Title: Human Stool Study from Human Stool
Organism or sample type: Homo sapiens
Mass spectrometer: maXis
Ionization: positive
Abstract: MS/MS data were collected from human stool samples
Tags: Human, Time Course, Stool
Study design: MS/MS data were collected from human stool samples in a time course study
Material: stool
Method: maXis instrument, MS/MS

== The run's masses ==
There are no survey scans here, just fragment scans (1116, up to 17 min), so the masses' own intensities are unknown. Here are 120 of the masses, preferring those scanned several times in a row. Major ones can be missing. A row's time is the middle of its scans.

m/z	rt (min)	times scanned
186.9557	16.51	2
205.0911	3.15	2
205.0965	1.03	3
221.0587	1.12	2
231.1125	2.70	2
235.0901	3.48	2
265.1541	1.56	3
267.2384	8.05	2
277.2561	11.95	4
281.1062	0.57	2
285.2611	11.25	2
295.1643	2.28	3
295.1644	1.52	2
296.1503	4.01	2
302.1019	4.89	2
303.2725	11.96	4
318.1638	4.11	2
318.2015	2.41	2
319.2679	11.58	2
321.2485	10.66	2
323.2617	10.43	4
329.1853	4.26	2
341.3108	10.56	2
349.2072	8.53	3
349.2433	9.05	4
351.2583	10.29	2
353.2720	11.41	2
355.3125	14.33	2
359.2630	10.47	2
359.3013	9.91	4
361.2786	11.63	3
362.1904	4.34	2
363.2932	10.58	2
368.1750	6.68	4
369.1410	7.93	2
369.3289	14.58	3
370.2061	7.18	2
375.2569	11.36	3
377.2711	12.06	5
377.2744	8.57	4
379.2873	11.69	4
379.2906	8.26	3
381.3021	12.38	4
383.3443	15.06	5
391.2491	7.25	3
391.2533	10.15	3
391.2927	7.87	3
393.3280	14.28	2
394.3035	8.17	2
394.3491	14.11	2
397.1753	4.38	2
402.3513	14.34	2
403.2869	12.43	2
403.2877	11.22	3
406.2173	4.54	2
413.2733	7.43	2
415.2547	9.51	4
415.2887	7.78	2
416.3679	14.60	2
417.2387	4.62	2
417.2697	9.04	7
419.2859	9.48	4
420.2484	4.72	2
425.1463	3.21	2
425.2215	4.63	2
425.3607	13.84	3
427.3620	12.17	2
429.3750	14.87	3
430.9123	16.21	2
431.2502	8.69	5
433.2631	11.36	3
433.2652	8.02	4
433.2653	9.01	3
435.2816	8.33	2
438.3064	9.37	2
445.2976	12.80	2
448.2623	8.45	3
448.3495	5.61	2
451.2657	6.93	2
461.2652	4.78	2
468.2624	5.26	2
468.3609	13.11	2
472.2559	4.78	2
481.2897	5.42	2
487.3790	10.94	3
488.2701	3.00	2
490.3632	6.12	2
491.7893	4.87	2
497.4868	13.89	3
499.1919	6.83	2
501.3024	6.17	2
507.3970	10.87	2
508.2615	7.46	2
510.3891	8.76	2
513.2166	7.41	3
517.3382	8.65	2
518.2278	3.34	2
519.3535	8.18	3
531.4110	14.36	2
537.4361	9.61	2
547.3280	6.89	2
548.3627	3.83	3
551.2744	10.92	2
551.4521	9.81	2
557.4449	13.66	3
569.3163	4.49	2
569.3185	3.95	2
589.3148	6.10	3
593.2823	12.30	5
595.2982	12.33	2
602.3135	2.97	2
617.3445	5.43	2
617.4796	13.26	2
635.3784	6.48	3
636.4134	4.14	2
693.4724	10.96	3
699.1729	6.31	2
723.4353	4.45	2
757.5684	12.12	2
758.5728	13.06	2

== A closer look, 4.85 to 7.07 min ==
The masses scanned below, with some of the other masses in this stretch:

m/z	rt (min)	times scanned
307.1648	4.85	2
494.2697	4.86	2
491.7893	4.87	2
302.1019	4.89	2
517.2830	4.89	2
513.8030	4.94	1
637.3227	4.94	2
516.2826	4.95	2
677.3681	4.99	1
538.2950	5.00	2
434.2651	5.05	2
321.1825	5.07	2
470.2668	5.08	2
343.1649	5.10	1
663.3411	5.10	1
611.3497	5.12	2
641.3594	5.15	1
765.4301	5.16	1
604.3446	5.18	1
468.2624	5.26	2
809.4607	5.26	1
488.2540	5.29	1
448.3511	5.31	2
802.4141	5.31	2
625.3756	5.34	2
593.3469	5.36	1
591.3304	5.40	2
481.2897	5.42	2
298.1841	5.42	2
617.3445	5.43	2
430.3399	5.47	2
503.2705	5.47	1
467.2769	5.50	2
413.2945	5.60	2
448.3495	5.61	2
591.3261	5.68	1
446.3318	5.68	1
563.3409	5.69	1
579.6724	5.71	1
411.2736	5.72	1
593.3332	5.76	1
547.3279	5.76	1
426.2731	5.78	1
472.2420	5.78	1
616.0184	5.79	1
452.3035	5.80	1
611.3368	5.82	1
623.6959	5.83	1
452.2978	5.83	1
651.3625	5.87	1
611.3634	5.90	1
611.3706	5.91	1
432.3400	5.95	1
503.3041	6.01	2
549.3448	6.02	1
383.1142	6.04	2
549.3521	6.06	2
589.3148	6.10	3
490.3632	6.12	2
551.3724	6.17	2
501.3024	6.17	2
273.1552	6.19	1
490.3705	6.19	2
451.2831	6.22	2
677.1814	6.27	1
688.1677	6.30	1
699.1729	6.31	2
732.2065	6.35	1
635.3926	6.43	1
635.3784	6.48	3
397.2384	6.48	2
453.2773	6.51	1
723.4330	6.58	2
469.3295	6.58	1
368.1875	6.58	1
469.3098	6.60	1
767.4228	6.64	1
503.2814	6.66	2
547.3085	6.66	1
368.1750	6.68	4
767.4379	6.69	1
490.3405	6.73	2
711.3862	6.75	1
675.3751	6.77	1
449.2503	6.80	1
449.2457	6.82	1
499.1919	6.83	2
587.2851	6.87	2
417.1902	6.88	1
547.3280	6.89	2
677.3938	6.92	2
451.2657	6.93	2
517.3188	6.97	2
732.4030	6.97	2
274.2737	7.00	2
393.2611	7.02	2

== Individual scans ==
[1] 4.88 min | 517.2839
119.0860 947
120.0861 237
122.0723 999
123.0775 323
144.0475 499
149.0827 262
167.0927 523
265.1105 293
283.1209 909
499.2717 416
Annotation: Losses from the precursor: H2O to 499.2717. Formula candidates: C27H41N4O4S+, score 0.14.

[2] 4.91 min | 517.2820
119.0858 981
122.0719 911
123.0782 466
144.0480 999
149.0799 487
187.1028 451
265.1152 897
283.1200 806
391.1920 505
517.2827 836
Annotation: Formula candidates: C27H41N4O4S+, score 0.09.

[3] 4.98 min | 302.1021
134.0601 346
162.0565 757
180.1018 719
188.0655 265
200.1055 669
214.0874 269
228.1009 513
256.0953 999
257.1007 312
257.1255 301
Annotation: Ion formula probably C16H16NO5+.

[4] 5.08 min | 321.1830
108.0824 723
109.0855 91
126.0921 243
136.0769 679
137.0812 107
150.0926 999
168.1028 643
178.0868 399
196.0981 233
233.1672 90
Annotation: C17H25N2O4+; most likely C17H24N2O4 as [M+H]+. No structure assigned. Confidence 0.89.
Annotated peaks:
- m/z 108.0824 C7H10N+
- m/z 126.0921 C7H12NO+
- m/z 136.0769 C8H10NO+
- m/z 150.0926 C9H12NO+
- m/z 168.1028 C9H14NO2+
- m/z 178.0868 C10H12NO2+
- m/z 196.0981 C10H14NO3+
- m/z 233.1672 C14H21N2O+ (C3H4O3 lost)

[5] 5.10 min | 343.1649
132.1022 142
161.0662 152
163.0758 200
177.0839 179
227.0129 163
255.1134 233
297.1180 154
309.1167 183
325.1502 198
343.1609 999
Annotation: Comes out with scan 4, and together they fit one molecule, C17H24N2O4, as [M+H]+ there and [M+Na]+ here. The ion is then C17H24N2NaO4+.
Annotated peaks:
- m/z 132.1022 C6H14NO2+
- m/z 163.0758 C10H11O2+
- m/z 297.1180 C15H18N2NaO3+ (C2H6O lost)
- m/z 325.1502 C17H22N2NaO3+ (H2O lost)
- m/z 343.1609 C17H24N2NaO4+ (precursor)

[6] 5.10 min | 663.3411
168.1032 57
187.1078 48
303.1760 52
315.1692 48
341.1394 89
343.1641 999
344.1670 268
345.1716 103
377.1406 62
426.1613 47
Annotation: Comes out with scan 4, and the two masses fit one molecule, C17H24N2O4, as [M+H]+ there and [2M+Na]+ here. That would make the ion C34H48N4NaO8+.
Annotated peaks:
- m/z 168.1032 C9H14NO2+

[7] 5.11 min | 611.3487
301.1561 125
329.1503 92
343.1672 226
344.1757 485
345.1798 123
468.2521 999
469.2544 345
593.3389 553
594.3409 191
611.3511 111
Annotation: C33H47N4O7+; most likely C33H46N4O7 as [M+H]+. No structure assigned. Confidence 0.85. Likely class: Tetrapyrroles and derivatives. This scan alone may not settle the call.
Annotated peaks:
- m/z 344.1757 C22H22N3O+
- m/z 593.3389 C33H45N4O6+ (H2O lost)
- m/z 611.3511 C33H47N4O7+ (precursor)

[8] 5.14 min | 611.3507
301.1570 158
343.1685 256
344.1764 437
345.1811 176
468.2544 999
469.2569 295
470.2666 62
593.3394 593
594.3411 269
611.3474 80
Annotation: C33H47N4O7+; most likely C33H46N4O7 as [M+H]+. No structure assigned. Confidence 0.84. Likely class: Tetrapyrroles and derivatives. This scan alone may not settle the call.
Annotated peaks:
- m/z 344.1764 C22H22N3O+
- m/z 593.3394 C33H45N4O6+ (H2O lost)
- m/z 611.3474 C33H47N4O7+ (precursor)

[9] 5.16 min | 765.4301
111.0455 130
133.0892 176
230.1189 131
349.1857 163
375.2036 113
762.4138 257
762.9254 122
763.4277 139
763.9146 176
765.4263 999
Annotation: Ion formula probably C37H65O16+. This scan alone may not settle the call.

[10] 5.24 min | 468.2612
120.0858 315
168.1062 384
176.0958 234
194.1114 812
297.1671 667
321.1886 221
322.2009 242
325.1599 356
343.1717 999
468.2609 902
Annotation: Losses from the precursor: C6H10O4 to 322.2009.

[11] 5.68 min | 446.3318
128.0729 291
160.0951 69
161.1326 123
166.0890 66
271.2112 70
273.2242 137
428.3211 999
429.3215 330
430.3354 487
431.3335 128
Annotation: Ion formula C27H44NO4+; adduct and structure open. Confidence 0.95. Likely class: Steroids and steroid derivatives. This scan alone may not settle the call.
Annotated peaks:
- m/z 160.0951 C7H14NO3+
- m/z 161.1326 C12H17+
- m/z 273.2242 C19H29O+
- m/z 428.3211 C27H42NO3+ (H2O lost)

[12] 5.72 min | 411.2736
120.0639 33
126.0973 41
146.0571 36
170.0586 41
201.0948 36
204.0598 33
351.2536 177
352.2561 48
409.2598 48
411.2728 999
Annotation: Losses from the precursor: C2H4O2 to 351.2536. Fragments with one fitting formula: 120.0639 C4H10NO3+.

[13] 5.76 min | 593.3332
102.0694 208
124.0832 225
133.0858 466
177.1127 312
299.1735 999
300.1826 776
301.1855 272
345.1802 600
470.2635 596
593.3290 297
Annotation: C33H45N4O6+; most likely C33H44N4O6 as [M+H]+. No structure assigned. Confidence 0.75.
Annotated peaks:
- m/z 300.1826 C15H26NO5+
- m/z 593.3290 C33H45N4O6+ (precursor)
Structure candidates for C33H44N4O6 [M+H]+, most likely first:
- Urobilinogen, CCC1=C(C)C(Cc2[nH]c(Cc3[nH]c(CC4NC(=O)C(C)=C4CC)c(C)c3CCC(=O)O)c(CCC(=O)O)c2C)NC1=O, p=52%
- CCC=C(C)C(Cc1[nH]c(C=C2N=C(CC3NC(=O)C(C)=C3CC)C(C)=C2CCC(=O)O)c(CCC(=O)O)c1C)NC=O, p=7%
- CCC1=C(C)C(Cc2[nH]c(Cc3[nH]c(CC4NC(=O)C(CC)=C4C)c(C)c3CCC(=O)O)c(CCC(=O)O)c2C)NC1=O, p=4%
- not listed, p=37%

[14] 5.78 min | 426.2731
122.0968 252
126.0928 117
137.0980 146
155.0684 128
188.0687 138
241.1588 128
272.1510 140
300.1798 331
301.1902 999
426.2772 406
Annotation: Fragments with one fitting formula: 137.0980 C9H13O+.

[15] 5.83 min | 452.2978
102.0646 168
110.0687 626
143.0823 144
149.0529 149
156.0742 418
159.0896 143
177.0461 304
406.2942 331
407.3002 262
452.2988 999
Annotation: Losses from the precursor: CH2O2 to 406.2942. Fragments with one fitting formula: 102.0646 C3H8N3O+.

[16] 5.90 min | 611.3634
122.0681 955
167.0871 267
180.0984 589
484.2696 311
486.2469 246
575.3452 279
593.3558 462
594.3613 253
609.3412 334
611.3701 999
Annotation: Losses from the precursor: H2O to 593.3558, 2 H2O to 575.3452.

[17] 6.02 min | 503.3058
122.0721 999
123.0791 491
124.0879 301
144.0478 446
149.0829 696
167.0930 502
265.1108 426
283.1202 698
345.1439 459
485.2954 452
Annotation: Losses from the precursor: H2O to 485.2954. Formula candidates: C27H43N4O3S+, score 0.17.

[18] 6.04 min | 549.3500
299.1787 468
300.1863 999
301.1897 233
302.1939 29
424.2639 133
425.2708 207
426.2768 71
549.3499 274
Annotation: Ion formula probably C32H45N4O4+. This scan alone may not settle the call. Confidence 0.67.
Annotated peaks:
- m/z 425.2708 C27H37O4+
- m/z 549.3499 C32H45N4O4+ (precursor)

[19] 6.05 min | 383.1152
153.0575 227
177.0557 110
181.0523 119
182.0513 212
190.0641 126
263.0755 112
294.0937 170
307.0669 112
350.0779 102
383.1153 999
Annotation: Ion formula probably C21H19O7+. This scan alone may not settle the call.

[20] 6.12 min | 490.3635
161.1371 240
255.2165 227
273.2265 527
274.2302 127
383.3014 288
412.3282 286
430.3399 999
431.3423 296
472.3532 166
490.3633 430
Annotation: Losses from the precursor: H2O to 472.3532, C2H4O2 to 430.3399.

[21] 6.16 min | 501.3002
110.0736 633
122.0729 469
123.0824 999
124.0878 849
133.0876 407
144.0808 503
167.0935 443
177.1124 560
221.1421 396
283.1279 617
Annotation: Fragments with one fitting formula: 123.0824 C8H11O+.

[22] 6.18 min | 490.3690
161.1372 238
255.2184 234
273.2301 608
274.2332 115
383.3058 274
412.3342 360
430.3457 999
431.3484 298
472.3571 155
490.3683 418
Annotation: Losses from the precursor: H2O to 472.3571, C2H4O2 to 430.3457.

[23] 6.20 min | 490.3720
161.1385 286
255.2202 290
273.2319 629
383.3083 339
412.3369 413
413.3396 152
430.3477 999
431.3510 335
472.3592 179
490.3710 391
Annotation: Losses from the precursor: H2O to 472.3592, C2H4O2 to 430.3477.

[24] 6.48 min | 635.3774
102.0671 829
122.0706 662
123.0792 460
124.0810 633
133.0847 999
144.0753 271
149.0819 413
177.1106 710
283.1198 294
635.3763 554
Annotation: No confident match or formula.

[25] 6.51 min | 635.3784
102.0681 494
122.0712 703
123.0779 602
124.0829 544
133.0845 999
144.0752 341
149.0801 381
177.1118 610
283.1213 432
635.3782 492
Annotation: [M+H]+ of C28H58O15; best candidate, uncertain: HO-PEG14-OH, OCCOCCOCCOCCOCCOCCOCCOCCOCCOCCOCCOCCOCCOCCO. This scan alone may not settle the call. Confidence 0.60.
Annotated peaks:
- m/z 133.0845 C6H13O3+
- m/z 149.0801 C6H13O4+
- m/z 177.1118 C8H17O4+
- m/z 635.3782 C28H59O15+ (precursor)
Structure candidates for C28H58O15 [M+H]+, most likely first:
- HO-PEG14-OH, OCCOCCOCCOCCOCCOCCOCCOCCOCCOCCOCCOCCOCCOCCO, p=60%
- not listed, p=40%

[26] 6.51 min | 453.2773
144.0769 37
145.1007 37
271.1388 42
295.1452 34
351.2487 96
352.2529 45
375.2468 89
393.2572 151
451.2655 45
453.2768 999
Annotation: Losses from the precursor: C2H4O2 to 393.2572. Formula candidates: C24H41N2O4S+, score 0.17.

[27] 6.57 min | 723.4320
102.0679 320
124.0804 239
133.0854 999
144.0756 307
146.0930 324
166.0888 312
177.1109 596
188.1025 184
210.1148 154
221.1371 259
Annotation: [M+H]+ of C32H66O17; probably HO-PEG16-OH, OCCOCCOCCOCCOCCOCCOCCOCCOCCOCCOCCOCCOCCOCCOCCOCCO or a near isomer. Confidence 0.90.
Annotated peaks:
- m/z 133.0854 C6H13O3+
- m/z 177.1109 C8H17O4+
- m/z 221.1371 C10H21O5+
Structure candidates for C32H66O17 [M+H]+, most likely first:
- HO-PEG16-OH, OCCOCCOCCOCCOCCOCCOCCOCCOCCOCCOCCOCCOCCOCCOCCOCCO, p=44%
- not listed, p=56%

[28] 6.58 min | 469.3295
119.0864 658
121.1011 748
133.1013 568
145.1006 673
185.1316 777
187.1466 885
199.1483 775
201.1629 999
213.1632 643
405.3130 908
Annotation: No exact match. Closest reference: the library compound, C=C(C)C1CCC2(C(=O)O)CCC3(C)C(CCC4C5(C)CCC(=O)C(C)(C)C5C(O)CC43C)C12 ([M+H]+ 471.3469), shifted by -2.0157 (-H2). Formula C30H44O4, [M+H]+. Most simply two fewer hydrogens (one more ring or double bond), position undetermined. Treat the relationship as a lead only.
Annotated peaks:
- m/z 119.0864 C9H11+
- m/z 121.1011 C9H13+
- m/z 133.1013 C10H13+
- m/z 145.1006 C11H13+
- m/z 185.1316 C14H17+
- m/z 187.1466 C14H19+
- m/z 199.1483 C15H19+
- m/z 201.1629 C15H21+
- m/z 213.1632 C16H21+
- m/z 405.3130 C29H41O+ (CH2O2 + H2O lost)

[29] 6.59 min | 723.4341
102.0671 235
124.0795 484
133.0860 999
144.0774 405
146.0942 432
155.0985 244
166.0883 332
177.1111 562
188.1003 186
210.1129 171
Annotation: [M+H]+ of C32H66O17; probably HO-PEG16-OH, OCCOCCOCCOCCOCCOCCOCCOCCOCCOCCOCCOCCOCCOCCOCCOCCO or a near isomer. Confidence 0.90.
Annotated peaks:
- m/z 133.0860 C6H13O3+
- m/z 177.1111 C8H17O4+
Structure candidates for C32H66O17 [M+H]+, most likely first:
- HO-PEG16-OH, OCCOCCOCCOCCOCCOCCOCCOCCOCCOCCOCCOCCOCCOCCOCCOCCO, p=44%
- not listed, p=56%

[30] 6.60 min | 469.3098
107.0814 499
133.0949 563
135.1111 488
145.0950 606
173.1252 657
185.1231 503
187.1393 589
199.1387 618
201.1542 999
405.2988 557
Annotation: Fragments with one fitting formula: 135.1111 C5H15N2O2+.

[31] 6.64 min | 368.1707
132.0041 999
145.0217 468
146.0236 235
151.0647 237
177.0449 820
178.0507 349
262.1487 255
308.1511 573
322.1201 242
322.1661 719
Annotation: Losses from the precursor: CH2O2 to 322.1661, C2H4O2 to 308.1511.

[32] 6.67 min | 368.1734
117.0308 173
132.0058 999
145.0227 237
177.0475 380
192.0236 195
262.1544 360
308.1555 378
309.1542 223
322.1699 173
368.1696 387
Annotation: Losses from the precursor: CH2O2 to 322.1699, C2H4O2 to 308.1555.

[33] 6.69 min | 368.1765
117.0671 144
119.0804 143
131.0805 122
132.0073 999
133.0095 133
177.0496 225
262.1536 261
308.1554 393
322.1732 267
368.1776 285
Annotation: Losses from the precursor: CH2O2 to 322.1732, C2H4O2 to 308.1554.

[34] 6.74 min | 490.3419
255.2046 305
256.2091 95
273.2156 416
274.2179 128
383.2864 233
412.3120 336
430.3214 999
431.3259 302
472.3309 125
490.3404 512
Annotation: Losses from the precursor: H2O to 472.3309, C2H4O2 to 430.3214.

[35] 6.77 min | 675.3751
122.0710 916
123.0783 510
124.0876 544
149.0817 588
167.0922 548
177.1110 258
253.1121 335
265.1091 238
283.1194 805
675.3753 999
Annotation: No confident match or formula.

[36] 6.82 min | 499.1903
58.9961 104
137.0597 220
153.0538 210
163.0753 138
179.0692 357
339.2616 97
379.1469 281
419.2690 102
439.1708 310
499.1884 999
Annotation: Ion formula probably C25H32NaO9+. This scan alone may not settle the call. Confidence 0.76.
Annotated peaks:
- m/z 137.0597 C8H9O2+
- m/z 163.0753 C10H11O2+
- m/z 439.1708 C23H28NaO7+ (C2H4O2 lost)
- m/z 499.1884 C25H32NaO9+ (precursor)
Structure candidates for C25H32O9 [M+Na]+, most likely first:
- COc1cc(CCC(CC(CCc2cc(O)c(O)c(OC)c2)OC(C)=O)OC(C)=O)ccc1O, p=14%
- not listed, p=86%

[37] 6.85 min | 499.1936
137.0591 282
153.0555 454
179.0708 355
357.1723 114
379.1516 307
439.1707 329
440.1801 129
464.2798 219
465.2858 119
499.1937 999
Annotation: Ion formula probably C25H32NaO9+. Confidence 0.78.
Annotated peaks:
- m/z 153.0555 C8H9O3+
- m/z 179.0708 C10H11O3+
- m/z 357.1723 C21H25O5+
- m/z 439.1707 C23H28NaO7+ (C2H4O2 lost)
- m/z 499.1937 C25H32NaO9+ (precursor)
Structure candidates for C25H32O9 [M+Na]+, most likely first:
- COc1cc(CCC(CC(CCc2cc(O)c(O)c(OC)c2)OC(C)=O)OC(C)=O)ccc1O, p=20%
- not listed, p=80%

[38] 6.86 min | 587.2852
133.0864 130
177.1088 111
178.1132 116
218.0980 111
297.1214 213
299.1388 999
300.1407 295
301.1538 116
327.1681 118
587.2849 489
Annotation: Ion formula probably C33H39N4O6+. Confidence 0.53. Likely class: Tetrapyrroles and derivatives.
Annotated peaks:
- m/z 218.0980 C16H12N+
- m/z 299.1388 C17H19N2O3+
- m/z 587.2849 C33H39N4O6+ (precursor)
Structure candidates for C33H38N4O6 [M+H]+, most likely first:
- CC=C1C(=Cc2[nH]c(C=c3[nH]c(=CC4=NC(=O)C(CC)=C4C)c(C)c3CCC(=O)O)c(CCC(=O)O)c2C)N=C(O)C1C, p=21%
- not listed, p=79%

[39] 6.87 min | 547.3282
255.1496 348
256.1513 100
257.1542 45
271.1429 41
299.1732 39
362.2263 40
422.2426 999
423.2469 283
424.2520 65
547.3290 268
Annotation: C32H43N4O4+; most likely C32H42N4O4 as [M+H]+. No structure assigned. Confidence 0.77. Likely class: Tetrapyrroles and derivatives.
Annotated peaks:
- m/z 255.1496 C16H19N2O+
- m/z 362.2263 C23H28N3O+
- m/z 422.2426 C25H32N3O3+
- m/z 547.3290 C32H43N4O4+ (precursor)

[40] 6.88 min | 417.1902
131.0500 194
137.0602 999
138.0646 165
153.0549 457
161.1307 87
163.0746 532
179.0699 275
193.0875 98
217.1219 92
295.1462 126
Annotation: C23H29O7+; most likely C23H28O7 as [M+H]+. No structure assigned. Confidence 0.77.
Annotated peaks:
- m/z 131.0500 C9H7O+
- m/z 137.0602 C8H9O2+
- m/z 153.0549 C8H9O3+
- m/z 161.1307 C12H17+
- m/z 163.0746 C10H11O2+
- m/z 179.0699 C10H11O3+
- m/z 193.0875 C11H13O3+
- m/z 217.1219 C14H17O2+

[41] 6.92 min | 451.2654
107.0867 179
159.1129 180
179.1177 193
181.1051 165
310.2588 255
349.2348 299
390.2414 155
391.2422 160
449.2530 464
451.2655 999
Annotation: Losses from the precursor: C2H4O2 to 391.2422. Fragments with one fitting formula: 107.0867 C8H11+.

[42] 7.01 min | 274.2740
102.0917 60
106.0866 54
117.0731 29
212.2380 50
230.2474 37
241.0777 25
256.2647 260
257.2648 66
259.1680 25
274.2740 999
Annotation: Ion formula probably C16H36NO2+. Confidence 0.84.
Annotated peaks:
- m/z 102.0917 C5H12NO+
- m/z 106.0866 C4H12NO2+
- m/z 212.2380 C14H30N+ (C2H6O2 lost)
- m/z 230.2474 C14H32NO+ (C2H4O lost)
- m/z 256.2647 C16H34NO+ (H2O lost)
- m/z 274.2740 C16H36NO2+ (precursor)
Structure candidates, most likely first:
- Palmitic acid, CCCCCCCCCCCCCCCC(=O)O as [M+NH4]+, p=22%
- Lauryldiethanolamine, CCCCCCCCCCCCN(CCO)CCO as [M+H]+, p=7%
- not listed, p=71%

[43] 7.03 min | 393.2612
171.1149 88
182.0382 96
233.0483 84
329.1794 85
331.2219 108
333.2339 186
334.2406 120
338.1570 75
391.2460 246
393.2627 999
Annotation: Ion formula probably C23H37O5+. This scan alone may not settle the call.

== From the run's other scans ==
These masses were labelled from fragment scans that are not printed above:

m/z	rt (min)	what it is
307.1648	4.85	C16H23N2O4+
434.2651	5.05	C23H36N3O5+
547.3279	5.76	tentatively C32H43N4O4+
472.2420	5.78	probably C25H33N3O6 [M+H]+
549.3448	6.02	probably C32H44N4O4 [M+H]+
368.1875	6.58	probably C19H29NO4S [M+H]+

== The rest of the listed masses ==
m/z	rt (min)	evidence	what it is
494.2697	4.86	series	likely an ethoxylated polymer, one of a series 44.026 Da apart in neutral mass
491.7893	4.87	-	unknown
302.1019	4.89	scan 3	tentatively C16H16NO5+
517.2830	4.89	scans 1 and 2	unknown
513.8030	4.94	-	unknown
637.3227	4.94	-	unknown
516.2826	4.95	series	likely an ethoxylated polymer, one of a series 44.026 Da apart in neutral mass
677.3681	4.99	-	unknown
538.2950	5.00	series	likely an ethoxylated polymer, one of a series 44.026 Da apart in neutral mass
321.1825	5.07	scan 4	probably C17H24N2O4 [M+H]+
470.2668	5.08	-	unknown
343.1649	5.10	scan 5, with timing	probably [M+Na]+ of the molecule that gives 321.1825 (C17H24N2O4)
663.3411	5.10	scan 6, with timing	probably [2M+Na]+ of the molecule that gives 321.1825 (C17H24N2O4)
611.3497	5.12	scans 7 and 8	probably C33H46N4O7 [M+H]+
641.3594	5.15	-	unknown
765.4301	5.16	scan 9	tentatively C37H65O16+
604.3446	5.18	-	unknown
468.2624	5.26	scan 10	unknown
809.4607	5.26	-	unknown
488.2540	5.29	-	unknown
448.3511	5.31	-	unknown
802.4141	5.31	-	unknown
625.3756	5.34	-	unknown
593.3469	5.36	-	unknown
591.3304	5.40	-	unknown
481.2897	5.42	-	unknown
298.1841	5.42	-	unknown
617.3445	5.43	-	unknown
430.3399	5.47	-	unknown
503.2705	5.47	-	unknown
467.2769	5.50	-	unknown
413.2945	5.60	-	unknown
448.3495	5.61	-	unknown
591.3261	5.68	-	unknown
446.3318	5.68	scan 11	probably C27H44NO4+
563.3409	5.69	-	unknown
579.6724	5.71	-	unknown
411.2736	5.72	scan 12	unknown
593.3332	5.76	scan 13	probably C33H44N4O6 [M+H]+
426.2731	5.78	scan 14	unknown
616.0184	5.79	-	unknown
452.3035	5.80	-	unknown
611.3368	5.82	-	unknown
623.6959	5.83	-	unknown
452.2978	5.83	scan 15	unknown
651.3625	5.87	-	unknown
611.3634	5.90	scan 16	unknown
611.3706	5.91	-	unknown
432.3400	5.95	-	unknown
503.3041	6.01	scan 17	unknown
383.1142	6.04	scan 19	tentatively C21H19O7+
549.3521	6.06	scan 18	tentatively C32H45N4O4+
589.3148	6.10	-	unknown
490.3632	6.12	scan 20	unknown
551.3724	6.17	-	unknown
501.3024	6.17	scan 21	unknown
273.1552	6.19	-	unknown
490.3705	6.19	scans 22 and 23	unknown
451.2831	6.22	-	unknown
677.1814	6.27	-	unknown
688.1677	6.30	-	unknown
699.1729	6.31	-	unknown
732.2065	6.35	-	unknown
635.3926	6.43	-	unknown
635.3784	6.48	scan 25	tentatively HO-PEG14-OH, C28H58O15 [M+H]+, usually a lab contaminant
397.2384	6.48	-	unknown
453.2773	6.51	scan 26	unknown
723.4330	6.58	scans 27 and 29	likely HO-PEG16-OH or an isomer, C32H66O17 [M+H]+, usually a lab contaminant
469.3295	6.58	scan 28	probably C30H44O4 [M+H]+
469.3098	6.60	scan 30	unknown
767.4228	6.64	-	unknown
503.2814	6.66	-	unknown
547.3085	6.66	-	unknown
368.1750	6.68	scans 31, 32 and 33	unknown
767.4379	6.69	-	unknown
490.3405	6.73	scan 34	unknown
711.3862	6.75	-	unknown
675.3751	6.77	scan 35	unknown
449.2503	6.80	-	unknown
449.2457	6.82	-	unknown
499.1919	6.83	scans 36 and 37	tentatively C25H32NaO9+
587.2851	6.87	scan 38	tentatively C33H39N4O6+
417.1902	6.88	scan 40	probably C23H28O7 [M+H]+
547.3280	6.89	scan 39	probably C32H42N4O4 [M+H]+
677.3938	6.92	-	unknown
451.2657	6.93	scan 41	unknown
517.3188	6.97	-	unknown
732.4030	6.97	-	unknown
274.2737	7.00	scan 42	tentatively C16H36NO2+
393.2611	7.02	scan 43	tentatively C23H37O5+

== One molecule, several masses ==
- At 5.07 min, 3 masses probably come from one molecule, C17H24N2O4: 321.1825 [M+H]+, 343.1649 [M+Na]+ and 663.3411 [2M+Na]+.